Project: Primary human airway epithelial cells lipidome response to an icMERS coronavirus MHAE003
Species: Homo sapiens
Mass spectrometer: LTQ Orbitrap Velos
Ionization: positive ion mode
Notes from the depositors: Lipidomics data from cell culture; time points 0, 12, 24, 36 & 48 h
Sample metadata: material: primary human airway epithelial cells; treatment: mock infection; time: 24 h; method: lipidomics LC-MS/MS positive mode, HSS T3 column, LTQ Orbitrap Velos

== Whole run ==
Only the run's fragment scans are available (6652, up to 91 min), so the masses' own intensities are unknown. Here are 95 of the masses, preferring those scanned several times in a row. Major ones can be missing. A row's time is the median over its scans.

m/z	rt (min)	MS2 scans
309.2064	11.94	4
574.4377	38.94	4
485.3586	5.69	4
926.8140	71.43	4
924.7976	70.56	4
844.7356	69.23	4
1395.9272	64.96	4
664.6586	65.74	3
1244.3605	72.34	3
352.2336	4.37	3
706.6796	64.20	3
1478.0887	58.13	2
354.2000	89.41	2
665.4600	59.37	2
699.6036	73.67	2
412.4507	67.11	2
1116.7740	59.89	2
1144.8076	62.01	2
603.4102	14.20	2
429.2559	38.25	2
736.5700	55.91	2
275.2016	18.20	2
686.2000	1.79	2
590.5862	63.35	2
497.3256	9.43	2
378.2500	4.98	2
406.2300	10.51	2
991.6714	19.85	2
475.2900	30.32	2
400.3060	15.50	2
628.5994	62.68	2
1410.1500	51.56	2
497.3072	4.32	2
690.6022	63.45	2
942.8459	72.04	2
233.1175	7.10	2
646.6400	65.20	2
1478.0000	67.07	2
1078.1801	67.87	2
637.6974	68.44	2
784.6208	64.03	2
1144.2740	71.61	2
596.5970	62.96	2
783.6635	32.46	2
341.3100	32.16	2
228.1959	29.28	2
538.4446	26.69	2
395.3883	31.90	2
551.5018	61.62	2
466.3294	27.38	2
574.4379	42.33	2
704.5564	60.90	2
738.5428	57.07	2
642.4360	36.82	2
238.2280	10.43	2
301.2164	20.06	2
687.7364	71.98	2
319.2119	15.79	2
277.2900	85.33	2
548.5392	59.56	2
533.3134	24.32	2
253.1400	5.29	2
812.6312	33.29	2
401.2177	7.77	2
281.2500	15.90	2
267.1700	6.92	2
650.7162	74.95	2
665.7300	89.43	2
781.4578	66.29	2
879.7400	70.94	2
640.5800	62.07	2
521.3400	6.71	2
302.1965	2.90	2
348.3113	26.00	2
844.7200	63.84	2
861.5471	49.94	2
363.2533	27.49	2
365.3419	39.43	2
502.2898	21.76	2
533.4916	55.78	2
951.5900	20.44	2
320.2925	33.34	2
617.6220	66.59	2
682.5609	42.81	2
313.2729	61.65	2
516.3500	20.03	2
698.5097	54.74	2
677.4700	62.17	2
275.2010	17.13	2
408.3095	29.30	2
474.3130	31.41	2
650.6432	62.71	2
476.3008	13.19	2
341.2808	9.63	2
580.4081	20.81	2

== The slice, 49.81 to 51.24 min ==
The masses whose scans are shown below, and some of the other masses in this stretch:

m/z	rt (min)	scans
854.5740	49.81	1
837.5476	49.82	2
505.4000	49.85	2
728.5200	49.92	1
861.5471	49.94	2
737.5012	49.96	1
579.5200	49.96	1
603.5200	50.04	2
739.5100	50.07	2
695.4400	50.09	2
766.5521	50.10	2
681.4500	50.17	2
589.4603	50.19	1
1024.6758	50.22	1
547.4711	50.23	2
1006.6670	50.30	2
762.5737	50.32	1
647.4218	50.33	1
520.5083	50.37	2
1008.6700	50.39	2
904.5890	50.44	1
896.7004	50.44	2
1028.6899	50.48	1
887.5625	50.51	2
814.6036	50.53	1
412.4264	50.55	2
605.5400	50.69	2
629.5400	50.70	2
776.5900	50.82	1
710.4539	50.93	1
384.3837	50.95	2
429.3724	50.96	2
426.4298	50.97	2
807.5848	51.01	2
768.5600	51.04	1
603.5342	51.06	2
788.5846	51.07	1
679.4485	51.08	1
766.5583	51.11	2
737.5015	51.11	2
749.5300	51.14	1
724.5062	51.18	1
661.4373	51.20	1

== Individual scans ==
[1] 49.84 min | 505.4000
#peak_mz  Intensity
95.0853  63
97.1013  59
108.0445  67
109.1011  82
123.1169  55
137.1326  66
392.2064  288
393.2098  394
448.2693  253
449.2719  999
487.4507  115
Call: By mass alone: 137.1326 C10H17+, 123.1169 C9H15+, 109.1011 C8H13+, 97.1013 C7H13+, 95.0853 C7H11+. Formula: undetermined. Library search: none.

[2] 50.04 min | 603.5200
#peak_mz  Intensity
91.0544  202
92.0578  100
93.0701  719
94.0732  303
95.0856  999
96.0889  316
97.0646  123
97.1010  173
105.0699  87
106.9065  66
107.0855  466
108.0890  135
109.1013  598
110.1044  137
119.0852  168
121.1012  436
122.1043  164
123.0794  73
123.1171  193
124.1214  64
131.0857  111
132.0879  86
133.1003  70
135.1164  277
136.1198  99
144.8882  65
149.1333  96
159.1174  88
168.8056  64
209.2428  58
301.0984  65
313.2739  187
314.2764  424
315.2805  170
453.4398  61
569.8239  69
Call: By mass alone: 159.1174 C12H15+, 149.1333 C11H17+, 135.1164 C10H15+, 131.0857 C10H11+, 123.1171 C9H15+, 121.1012 C9H13+, 119.0852 C9H11+, 109.1013 C8H13+, 107.0855 C8H11+, 105.0699 C8H9+, 97.1010 C7H13+, 95.0856 C7H11+, 93.0701 C7H9+, 91.0544 C7H7+. Formula: undetermined. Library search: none.

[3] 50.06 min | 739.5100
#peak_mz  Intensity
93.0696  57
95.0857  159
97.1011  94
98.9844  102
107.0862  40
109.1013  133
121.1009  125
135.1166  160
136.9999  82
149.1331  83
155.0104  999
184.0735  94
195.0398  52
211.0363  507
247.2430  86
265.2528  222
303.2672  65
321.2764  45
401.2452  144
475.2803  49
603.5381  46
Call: By mass alone: 149.1331 C11H17+, 135.1166 C10H15+, 121.1009 C9H13+, 109.1013 C8H13+, 97.1011 C7H13+, 95.0857 C7H11+, 93.0696 C7H9+. Formula: undetermined. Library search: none.

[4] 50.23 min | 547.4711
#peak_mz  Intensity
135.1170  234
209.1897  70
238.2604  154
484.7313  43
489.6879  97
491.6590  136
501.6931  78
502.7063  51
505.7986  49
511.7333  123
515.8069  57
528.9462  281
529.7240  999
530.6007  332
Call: Best ion formula, uncertain: C35H63O4+.

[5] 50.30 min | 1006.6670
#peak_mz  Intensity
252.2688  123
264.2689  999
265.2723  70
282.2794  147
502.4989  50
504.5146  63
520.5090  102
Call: C52H96NO17+; most likely C52H97NO18 as [M+H-H2O]+. No structure assigned. (p = 0.98). Likely class: Sphingolipids.
Peak formulas, by exact mass:
- 252.2688 C17H34N+
- 264.2689 C18H34N+
- 282.2794 C18H36NO+
- 502.4989 C34H64NO+
- 504.5146 C34H66NO+
Structure candidates for C52H97NO18 [M+H-H2O]+, most likely first:
- CCCCCCCCCCCCCC=CC(O)C(COC1OC(CO)C(OC2OC(CO)C(OC3OC(CO)C(O)C(O)C3O)C(O)C2O)C(O)C1O)NC(=O)CCCCCCCCCCCCCCC 0.24
- iGb3Cer d18:1/16:0, CCCCCCCCCCCCCC=CC(O)C(COC1OC(CO)C(OC2OC(CO)C(O)C(OC3OC(CO)C(O)C(O)C3O)C2O)C(O)C1O)NC(=O)CCCCCCCCCCCCCCC 0.06
- CCCCCCCCCCCCCC=CC(O)C(COC1OC(COC2OC(COC3OC(CO)C(O)C(O)C3O)C(O)C(O)C2O)C(O)C(O)C1O)NC(=O)CCCCCCCCCCCCCCC 0.04
- something else 0.66

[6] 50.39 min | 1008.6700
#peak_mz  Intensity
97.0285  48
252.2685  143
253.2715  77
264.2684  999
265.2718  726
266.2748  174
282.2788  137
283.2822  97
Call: C52H96NO17+; most likely C52H97NO18 as [M+H-H2O]+. No structure assigned. What was isolated is the M+2 isotope of that ion. (p = 0.73)

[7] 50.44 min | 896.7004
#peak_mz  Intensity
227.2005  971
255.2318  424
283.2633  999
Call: Tentatively CCCCCCCCCCCCCCCC(=O)OCCOCCOCCOCCOCCOCCOCCOCCOCCOCCOC(=O)CCCCCCCCCCC or a related isomer (C48H94O13, [M+NH4]+). (p = 0.59). Likely class: Glycerolipids.
Peak formulas, by exact mass:
- 227.2005 C14H27O2+
- 255.2318 C16H31O2+
- 283.2633 C18H35O2+

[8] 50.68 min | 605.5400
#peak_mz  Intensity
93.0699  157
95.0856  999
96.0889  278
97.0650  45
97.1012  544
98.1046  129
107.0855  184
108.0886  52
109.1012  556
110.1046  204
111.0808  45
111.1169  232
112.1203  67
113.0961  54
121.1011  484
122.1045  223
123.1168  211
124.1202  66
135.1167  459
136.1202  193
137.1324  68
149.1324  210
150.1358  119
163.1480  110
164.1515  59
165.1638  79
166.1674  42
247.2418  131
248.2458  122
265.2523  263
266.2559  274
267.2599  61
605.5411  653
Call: By mass alone: 165.1638 C12H21+, 163.1480 C12H19+, 149.1324 C11H17+, 137.1324 C10H17+, 135.1167 C10H15+, 123.1168 C9H15+, 121.1011 C9H13+, 111.1169 C8H15+, 109.1012 C8H13+, 107.0855 C8H11+, 97.1012 C7H13+, 95.0856 C7H11+, 93.0699 C7H9+. Formula: undetermined. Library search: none.

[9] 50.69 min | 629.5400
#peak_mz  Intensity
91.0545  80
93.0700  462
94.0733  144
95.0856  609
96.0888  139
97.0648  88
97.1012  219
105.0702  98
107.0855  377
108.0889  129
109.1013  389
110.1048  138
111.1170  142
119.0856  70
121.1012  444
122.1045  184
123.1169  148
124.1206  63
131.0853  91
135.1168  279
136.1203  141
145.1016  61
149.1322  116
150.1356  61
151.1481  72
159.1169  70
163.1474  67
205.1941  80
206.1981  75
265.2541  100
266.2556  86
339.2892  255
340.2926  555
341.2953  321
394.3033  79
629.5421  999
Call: By mass alone: 159.1169 C12H15+, 151.1481 C11H19+, 149.1322 C11H17+, 145.1016 C11H13+, 135.1168 C10H15+, 131.0853 C10H11+, 123.1169 C9H15+, 121.1012 C9H13+, 119.0856 C9H11+, 111.1170 C8H15+, 109.1013 C8H13+, 107.0855 C8H11+, 105.0702 C8H9+, 97.1012 C7H13+, 95.0856 C7H11+, 93.0700 C7H9+, 91.0545 C7H7+. Formula: undetermined. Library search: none.

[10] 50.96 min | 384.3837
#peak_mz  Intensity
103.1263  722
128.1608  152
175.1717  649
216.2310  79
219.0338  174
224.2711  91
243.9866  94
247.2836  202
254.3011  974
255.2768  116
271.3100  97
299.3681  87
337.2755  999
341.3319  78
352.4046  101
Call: Composition C24H50NO2+; not identified further. Much of the strong signal is not assigned to this ion.

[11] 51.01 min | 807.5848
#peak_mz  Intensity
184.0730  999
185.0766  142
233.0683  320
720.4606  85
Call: Probably PC 34:2;O2, C42H80NO10P, as [M+NH4]+. (p = 0.84).
Peak formulas, by exact mass:
- 184.0730 C5H15NO4P+
- 233.0683 C8H14N2O4P+

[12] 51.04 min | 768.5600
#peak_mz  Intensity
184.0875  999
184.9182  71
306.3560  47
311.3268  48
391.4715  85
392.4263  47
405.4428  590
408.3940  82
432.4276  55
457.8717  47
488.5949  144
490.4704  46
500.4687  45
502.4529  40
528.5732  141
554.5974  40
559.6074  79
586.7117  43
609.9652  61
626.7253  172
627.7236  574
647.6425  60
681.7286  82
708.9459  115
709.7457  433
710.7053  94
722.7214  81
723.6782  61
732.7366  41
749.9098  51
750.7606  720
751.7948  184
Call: Best ion formula, uncertain: C43H78NO10+. Much of the strong signal is not assigned to this ion.

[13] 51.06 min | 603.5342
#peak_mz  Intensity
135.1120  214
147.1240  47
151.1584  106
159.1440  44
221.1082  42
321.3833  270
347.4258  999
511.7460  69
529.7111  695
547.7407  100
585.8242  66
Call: Best ion formula, uncertain: C39H71O4+.

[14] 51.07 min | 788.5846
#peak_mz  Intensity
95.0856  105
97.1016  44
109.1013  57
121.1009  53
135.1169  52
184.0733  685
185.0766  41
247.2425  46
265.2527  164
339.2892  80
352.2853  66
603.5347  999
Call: By mass alone: 135.1169 C10H15+, 121.1009 C9H13+, 109.1013 C8H13+, 95.0856 C7H11+. Formula: undetermined. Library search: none.

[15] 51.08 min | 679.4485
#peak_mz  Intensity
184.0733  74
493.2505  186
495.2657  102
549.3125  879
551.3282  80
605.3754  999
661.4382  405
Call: Neutral losses: H2O to 661.4382. Formula candidates: C44H59N2O4+ 0.15. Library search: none.

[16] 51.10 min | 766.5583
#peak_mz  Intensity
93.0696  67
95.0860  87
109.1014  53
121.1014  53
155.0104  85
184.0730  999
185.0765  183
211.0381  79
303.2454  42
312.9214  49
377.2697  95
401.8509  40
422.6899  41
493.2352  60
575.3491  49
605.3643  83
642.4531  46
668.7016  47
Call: Tentatively the lipid PE 35:0;O2 (C40H80NO10P, [M+H]+). (p = 0.63).
Peak formulas, by exact mass:
- 93.0696 C7H9+
- 95.0860 C7H11+
- 109.1014 C8H13+
- 121.1014 C9H13+
- 155.0104 C3H8O5P+
- 184.0730 C5H15NO4P+
- 377.2697 C23H37O4+

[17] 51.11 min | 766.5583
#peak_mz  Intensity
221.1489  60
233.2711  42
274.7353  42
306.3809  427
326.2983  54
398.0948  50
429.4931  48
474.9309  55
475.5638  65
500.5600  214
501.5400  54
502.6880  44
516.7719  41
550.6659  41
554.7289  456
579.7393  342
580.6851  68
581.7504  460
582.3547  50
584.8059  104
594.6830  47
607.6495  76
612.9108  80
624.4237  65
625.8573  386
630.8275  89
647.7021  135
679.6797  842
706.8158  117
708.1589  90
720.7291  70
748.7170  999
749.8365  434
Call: Best ion formula, uncertain: C40H81NO10P+. Much of the strong signal is not assigned to this ion.

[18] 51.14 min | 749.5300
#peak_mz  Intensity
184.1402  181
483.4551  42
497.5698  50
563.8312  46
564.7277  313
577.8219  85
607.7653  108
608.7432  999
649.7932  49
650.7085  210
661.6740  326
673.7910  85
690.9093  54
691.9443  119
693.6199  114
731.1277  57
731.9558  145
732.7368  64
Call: Best ion formula, uncertain: C40H78O10P+. Another ion of the same compound would help confirm this. Much of the strong signal is not assigned to this ion.

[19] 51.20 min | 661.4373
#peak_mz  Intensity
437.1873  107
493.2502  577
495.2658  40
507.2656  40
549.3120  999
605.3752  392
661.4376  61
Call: Neutral losses: C4H8 to 605.3752. Formula candidates: C42H62O4P+ 0.28. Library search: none.

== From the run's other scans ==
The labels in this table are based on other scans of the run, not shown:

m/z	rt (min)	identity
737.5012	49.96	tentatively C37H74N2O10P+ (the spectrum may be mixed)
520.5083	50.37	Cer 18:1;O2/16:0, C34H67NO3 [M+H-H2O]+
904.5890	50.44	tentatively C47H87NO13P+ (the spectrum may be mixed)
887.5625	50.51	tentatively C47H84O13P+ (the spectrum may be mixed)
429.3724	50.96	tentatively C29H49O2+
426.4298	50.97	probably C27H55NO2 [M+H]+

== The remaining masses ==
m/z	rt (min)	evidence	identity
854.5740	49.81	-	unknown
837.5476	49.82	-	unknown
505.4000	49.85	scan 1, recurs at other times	unknown (perhaps background, or a peak's tail)
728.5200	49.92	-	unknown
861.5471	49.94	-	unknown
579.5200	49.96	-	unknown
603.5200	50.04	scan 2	unknown
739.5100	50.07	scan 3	unknown
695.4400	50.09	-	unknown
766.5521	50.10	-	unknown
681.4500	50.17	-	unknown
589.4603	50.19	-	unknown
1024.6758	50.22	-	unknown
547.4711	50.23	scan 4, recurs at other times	tentatively C35H63O4+ (perhaps background, or a peak's tail)
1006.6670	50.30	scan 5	probably C52H97NO18 [M+H-H2O]+
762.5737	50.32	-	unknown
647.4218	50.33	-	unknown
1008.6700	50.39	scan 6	perhaps an isotope peak of C52H96NO17+
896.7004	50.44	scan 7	tentatively CCCCCCCCCCCCCCCC(=O)OCCOCCOCCOCCOCCOCCOCCOCCOCCOCCOC(=O)CCCCCCCCCCC or an isomer, C48H94O13 [M+NH4]+, usually a lab contaminant
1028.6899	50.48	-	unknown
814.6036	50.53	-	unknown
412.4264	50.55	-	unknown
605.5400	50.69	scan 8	unknown
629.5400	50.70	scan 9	unknown
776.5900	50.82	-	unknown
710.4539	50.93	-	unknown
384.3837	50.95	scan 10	probably C24H50NO2+ (the spectrum may be mixed)
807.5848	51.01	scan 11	likely PC 34:2;O2, C42H80NO10P [M+NH4]+
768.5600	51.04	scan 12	tentatively C43H78NO10+ (the spectrum may be mixed)
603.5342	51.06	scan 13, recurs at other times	tentatively C39H71O4+ (perhaps background, or a peak's tail)
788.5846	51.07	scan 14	unknown
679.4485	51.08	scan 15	unknown
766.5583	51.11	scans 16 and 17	tentatively PE 35:0;O2, C40H80NO10P [M+H]+
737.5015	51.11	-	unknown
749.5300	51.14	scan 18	tentatively C40H78O10P+ (the spectrum may be mixed)
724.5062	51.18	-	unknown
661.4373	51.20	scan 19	unknown